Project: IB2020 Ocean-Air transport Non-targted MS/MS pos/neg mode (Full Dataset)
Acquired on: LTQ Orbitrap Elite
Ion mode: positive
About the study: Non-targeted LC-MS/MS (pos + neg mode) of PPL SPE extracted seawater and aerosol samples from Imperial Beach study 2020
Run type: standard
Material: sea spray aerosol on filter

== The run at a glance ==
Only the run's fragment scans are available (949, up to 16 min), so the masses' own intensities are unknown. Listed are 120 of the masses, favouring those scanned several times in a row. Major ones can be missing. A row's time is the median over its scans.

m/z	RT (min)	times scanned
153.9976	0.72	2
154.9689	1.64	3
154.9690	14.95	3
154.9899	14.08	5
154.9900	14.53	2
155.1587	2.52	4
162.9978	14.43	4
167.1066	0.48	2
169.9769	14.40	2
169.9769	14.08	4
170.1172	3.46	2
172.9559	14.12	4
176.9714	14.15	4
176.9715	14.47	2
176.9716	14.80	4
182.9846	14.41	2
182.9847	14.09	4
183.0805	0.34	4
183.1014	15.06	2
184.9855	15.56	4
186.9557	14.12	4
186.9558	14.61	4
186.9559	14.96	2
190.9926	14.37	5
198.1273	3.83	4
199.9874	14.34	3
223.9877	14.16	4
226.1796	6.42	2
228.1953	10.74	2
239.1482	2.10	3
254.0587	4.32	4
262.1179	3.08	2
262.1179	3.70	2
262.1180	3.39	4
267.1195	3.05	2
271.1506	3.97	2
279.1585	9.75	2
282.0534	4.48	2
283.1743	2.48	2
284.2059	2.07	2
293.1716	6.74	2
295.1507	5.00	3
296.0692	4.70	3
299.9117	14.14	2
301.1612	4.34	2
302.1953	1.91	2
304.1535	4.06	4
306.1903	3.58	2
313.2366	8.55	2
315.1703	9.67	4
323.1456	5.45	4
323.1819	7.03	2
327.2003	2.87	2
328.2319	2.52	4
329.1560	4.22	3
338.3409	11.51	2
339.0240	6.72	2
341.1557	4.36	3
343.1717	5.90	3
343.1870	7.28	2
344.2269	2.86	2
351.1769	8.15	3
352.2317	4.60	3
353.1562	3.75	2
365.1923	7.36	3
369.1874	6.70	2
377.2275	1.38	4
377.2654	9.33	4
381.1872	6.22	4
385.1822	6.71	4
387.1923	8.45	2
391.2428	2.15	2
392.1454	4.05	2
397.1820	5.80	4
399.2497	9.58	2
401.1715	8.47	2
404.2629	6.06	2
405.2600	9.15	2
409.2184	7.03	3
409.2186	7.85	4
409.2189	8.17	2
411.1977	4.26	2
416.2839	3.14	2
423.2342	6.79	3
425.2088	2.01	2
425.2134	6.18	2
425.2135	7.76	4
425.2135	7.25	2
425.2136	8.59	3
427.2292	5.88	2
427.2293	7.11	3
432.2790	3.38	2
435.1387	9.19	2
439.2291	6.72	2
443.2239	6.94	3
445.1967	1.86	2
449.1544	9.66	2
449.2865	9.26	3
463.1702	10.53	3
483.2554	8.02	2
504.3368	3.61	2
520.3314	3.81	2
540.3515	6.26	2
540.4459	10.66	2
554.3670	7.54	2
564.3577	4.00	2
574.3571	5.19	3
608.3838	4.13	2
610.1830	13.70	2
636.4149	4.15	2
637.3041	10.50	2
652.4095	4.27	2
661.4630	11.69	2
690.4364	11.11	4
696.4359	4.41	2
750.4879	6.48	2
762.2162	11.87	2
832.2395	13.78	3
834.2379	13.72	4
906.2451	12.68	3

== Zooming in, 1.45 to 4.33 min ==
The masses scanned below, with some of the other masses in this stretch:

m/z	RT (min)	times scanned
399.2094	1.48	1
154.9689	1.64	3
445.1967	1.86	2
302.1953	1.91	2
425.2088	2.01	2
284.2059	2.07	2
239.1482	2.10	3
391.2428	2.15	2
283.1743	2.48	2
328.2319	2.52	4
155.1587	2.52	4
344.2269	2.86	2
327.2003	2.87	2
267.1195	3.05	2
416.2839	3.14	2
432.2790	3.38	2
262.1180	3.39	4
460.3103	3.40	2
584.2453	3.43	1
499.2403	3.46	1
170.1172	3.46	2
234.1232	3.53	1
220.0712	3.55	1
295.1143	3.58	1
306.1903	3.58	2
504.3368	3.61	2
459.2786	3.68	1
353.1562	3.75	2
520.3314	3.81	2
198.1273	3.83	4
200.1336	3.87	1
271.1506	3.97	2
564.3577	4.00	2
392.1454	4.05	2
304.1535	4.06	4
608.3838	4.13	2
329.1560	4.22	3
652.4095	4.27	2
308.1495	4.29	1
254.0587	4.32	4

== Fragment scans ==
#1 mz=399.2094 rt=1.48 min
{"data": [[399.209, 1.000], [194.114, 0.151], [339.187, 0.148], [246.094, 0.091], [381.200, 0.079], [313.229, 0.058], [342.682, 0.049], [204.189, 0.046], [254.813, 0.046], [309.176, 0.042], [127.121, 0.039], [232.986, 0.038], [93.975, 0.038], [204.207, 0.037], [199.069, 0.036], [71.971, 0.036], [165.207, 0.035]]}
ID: Composition C17H32N2NaO7+; not identified further. This ion alone may not settle the call.

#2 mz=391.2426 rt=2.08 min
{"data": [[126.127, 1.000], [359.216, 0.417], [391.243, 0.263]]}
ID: Likely formula C18H34N2O7 ([M+H]+, ion C18H35N2O7+). Likely class: Carboxylic acids and derivatives.
Annotated peaks: 126.127 C8H16N+; 359.216 C17H31N2O6+; 391.243 C18H35N2O7+ (precursor)
Candidates for C18H34N2O7 [M+H]+, with the chance of each: CCCC1CC(C(=O)NC(C(C)O)C2OC(OC)C(O)C(O)C2O)N(C)C1 (in silico) (0.20); something else (0.80)

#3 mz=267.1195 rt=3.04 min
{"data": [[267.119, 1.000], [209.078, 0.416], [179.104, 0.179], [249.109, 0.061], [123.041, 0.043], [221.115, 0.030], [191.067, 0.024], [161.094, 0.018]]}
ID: Likely formula C12H20O5 ([M+Na]+, ion C12H20NaO5+).
Annotated peaks: 123.041 C5H8NaO2+; 161.094 C9H14NaO+; 179.104 C9H16NaO2+; 191.067 C9H12NaO3+; 209.078 C9H14NaO4+; 221.115 C11H18NaO3+; 249.109 C12H18NaO4+; 267.119 C12H20NaO5+ (precursor)

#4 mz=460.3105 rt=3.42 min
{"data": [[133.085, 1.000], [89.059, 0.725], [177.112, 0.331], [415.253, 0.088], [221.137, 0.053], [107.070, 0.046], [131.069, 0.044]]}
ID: [M+NH4]+ of C20H42O10; best candidate, uncertain: PEG-10EO, CCOCCOCCOCCOCCOCCOCCOCCOCCOCCO. Likely class: Organooxygen compounds.
Annotated peaks: 89.059 C4H9O2+; 107.070 C4H11O3+; 131.069 C6H11O3+; 133.085 C6H13O3+; 177.112 C8H17O4+; 221.137 C10H21O5+; 415.253 C18H39O10+
Candidates for C20H42O10 [M+NH4]+, with the chance of each: PEG-10EO, CCOCCOCCOCCOCCOCCOCCOCCOCCOCCO (0.54); something else (0.46)

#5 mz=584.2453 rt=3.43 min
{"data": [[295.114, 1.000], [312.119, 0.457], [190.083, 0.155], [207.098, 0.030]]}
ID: Best ion formula, uncertain: C29H39NNaO10+.
Annotated peaks: 190.083 C9H13NNaO2+; 295.114 C13H20NaO6+; 312.119 C16H19NNaO4+

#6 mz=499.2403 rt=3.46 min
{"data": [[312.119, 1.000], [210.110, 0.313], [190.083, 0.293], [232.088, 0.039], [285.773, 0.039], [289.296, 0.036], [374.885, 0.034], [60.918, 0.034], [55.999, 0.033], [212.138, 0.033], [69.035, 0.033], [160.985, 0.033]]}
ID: Formula candidates: C25H36N2NaO7+, score 0.15. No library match.

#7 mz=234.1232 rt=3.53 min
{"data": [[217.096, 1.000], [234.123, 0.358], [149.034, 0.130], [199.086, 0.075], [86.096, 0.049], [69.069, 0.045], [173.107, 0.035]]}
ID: Composition C12H16N3O2+; not identified further.
Annotated peaks: 69.069 C5H9+; 86.096 C5H12N+; 149.034 C7H5N2O2+; 199.086 C12H11N2O+; 217.096 C12H13N2O2+; 234.123 C12H16N3O2+ (precursor)

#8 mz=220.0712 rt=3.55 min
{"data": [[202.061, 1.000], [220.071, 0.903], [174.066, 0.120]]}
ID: Likely formula C10H9N3O3 ([M+H]+, ion C10H10N3O3+).
Annotated peaks: 174.066 C9H8N3O+; 202.061 C10H8N3O2+; 220.071 C10H10N3O3+ (precursor)

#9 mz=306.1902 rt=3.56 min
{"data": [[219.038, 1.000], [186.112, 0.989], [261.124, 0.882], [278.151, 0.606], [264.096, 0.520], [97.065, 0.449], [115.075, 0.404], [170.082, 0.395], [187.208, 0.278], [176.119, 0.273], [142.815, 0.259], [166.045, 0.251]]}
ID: Best ion formula, uncertain: C14H28NO6+. This scan alone may not settle the call.

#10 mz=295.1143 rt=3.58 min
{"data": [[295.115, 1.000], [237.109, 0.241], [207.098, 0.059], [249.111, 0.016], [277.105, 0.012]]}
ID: Likely formula C13H20O6 ([M+Na]+, ion C13H20NaO6+).
Annotated peaks: 207.098 C10H16NaO3+; 237.109 C11H18NaO4+; 295.115 C13H20NaO6+ (precursor)

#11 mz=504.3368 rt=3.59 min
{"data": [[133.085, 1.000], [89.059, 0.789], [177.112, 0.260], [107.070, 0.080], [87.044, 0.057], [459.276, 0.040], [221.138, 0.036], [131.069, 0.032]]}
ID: [M+NH4]+ of C22H46O11; best candidate, uncertain: CCOCCOCCOCCOCCOCCOCCOCCOCCOCCOCCO. Likely class: Organooxygen compounds.
Annotated peaks: 87.044 C4H7O2+; 89.059 C4H9O2+; 107.070 C4H11O3+; 133.085 C6H13O3+; 177.112 C8H17O4+
Candidates for C22H46O11 [M+NH4]+, with the chance of each: CCOCCOCCOCCOCCOCCOCCOCCOCCOCCOCCO (0.64); OCCOCCOCCOCCOCCCCOCCOCCOCCOCCOCCO (0.03); something else (0.33)

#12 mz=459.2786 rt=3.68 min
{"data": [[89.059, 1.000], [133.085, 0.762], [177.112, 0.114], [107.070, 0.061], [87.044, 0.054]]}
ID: Likely decaethylene glycol, OCCOCCOCCOCCOCCOCCOCCOCCOCCOCCO (C20H42O11, [M+H]+). Likely class: Organooxygen compounds.
Annotated peaks: 87.044 C4H7O2+; 89.059 C4H9O2+ (piece *CCOCCO); 107.070 C4H11O3+ (piece *OCCOCCO); 133.085 C6H13O3+ (piece *CCOCCOCCO); 177.112 C8H17O4+ (piece *CCOCCOCCOCCO)
Candidates for C20H42O11 [M+H]+, with the chance of each: decaethylene glycol, OCCOCCOCCOCCOCCOCCOCCOCCOCCOCCO (0.72); something else (0.28)

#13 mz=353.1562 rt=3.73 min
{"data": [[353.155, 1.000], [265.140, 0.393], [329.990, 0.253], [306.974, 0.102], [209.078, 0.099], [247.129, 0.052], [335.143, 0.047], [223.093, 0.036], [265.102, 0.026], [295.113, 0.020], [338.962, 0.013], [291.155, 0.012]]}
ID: Likely formula C16H26O7 ([M+Na]+, ion C16H26NaO7+).
Annotated peaks: 209.078 C9H14NaO4+; 223.093 C10H16NaO4+; 247.129 C13H20NaO3+; 265.140 C13H22NaO4+; 353.155 C16H26NaO7+ (precursor)

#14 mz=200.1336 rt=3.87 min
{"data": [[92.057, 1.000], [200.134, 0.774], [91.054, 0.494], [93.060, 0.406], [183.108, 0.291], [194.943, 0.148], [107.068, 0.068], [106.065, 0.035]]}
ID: Precursor loses NH3 to 183.108. Formula: undetermined. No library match.

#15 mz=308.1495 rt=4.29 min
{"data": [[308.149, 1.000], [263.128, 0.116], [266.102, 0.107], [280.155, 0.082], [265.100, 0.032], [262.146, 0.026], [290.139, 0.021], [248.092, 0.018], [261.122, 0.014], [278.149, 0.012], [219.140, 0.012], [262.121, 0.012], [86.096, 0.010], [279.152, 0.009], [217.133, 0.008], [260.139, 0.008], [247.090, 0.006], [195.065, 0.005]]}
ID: Best ion formula, uncertain: C17H18N5O+.
Annotated peaks: 86.096 C5H12N+; 195.065 C11H7N4+; 248.092 C14H10N5+; 263.128 C16H15N4+; 266.102 C14H12N5O+; 280.155 C16H18N5+; 290.139 C17H16N5+; 308.149 C17H18N5O+ (precursor)

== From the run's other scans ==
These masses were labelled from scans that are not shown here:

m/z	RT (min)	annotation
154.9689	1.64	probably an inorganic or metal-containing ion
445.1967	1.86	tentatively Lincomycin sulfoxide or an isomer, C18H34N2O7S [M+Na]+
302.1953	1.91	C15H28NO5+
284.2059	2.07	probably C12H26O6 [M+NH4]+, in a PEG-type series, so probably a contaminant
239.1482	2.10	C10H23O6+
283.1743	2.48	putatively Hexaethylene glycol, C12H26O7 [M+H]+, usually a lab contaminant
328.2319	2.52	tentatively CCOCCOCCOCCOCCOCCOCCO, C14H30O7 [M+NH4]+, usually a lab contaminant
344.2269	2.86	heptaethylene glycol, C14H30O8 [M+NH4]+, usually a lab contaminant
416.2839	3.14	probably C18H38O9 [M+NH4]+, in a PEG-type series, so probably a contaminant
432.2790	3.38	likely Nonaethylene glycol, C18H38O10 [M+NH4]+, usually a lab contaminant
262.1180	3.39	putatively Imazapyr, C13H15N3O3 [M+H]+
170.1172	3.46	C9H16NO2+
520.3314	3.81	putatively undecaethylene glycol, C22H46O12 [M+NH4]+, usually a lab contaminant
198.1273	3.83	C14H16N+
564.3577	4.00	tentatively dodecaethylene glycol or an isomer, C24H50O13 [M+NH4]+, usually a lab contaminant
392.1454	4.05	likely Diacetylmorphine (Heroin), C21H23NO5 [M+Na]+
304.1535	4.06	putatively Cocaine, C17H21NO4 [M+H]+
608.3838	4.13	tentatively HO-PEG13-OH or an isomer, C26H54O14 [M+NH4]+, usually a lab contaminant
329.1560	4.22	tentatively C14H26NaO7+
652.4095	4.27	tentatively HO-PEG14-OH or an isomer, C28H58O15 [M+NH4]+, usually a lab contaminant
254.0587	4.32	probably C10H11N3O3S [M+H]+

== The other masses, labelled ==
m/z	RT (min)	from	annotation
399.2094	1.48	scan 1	probably C17H32N2NaO7+
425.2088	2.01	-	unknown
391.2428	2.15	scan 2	probably C18H34N2O7 [M+H]+
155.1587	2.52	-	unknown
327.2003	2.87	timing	probably [M+H]+ of the molecule that gives 344.2269 (heptaethylene glycol), usually a lab contaminant
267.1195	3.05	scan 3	probably C12H20O5 [M+Na]+
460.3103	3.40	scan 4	tentatively PEG-10EO, C20H42O10 [M+NH4]+, usually a lab contaminant
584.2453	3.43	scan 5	tentatively C29H39NNaO10+
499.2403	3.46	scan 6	unknown
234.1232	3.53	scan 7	C12H16N3O2+
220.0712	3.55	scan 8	probably C10H9N3O3 [M+H]+
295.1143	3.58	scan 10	probably C13H20O6 [M+Na]+
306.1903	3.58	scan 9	tentatively C14H28NO6+
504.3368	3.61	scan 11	tentatively CCOCCOCCOCCOCCOCCOCCOCCOCCOCCOCCO, C22H46O11 [M+NH4]+, usually a lab contaminant
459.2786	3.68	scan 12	likely decaethylene glycol, C20H42O11 [M+H]+, usually a lab contaminant
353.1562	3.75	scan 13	probably C16H26O7 [M+Na]+
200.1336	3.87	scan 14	unknown
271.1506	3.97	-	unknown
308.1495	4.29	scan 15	tentatively C17H18N5O+

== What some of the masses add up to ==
- At 2.86 min, 2 masses probably come from one molecule, heptaethylene glycol (C14H30O8), usually a lab contaminant: 344.2269 [M+NH4]+ and 327.2003 [M+H]+.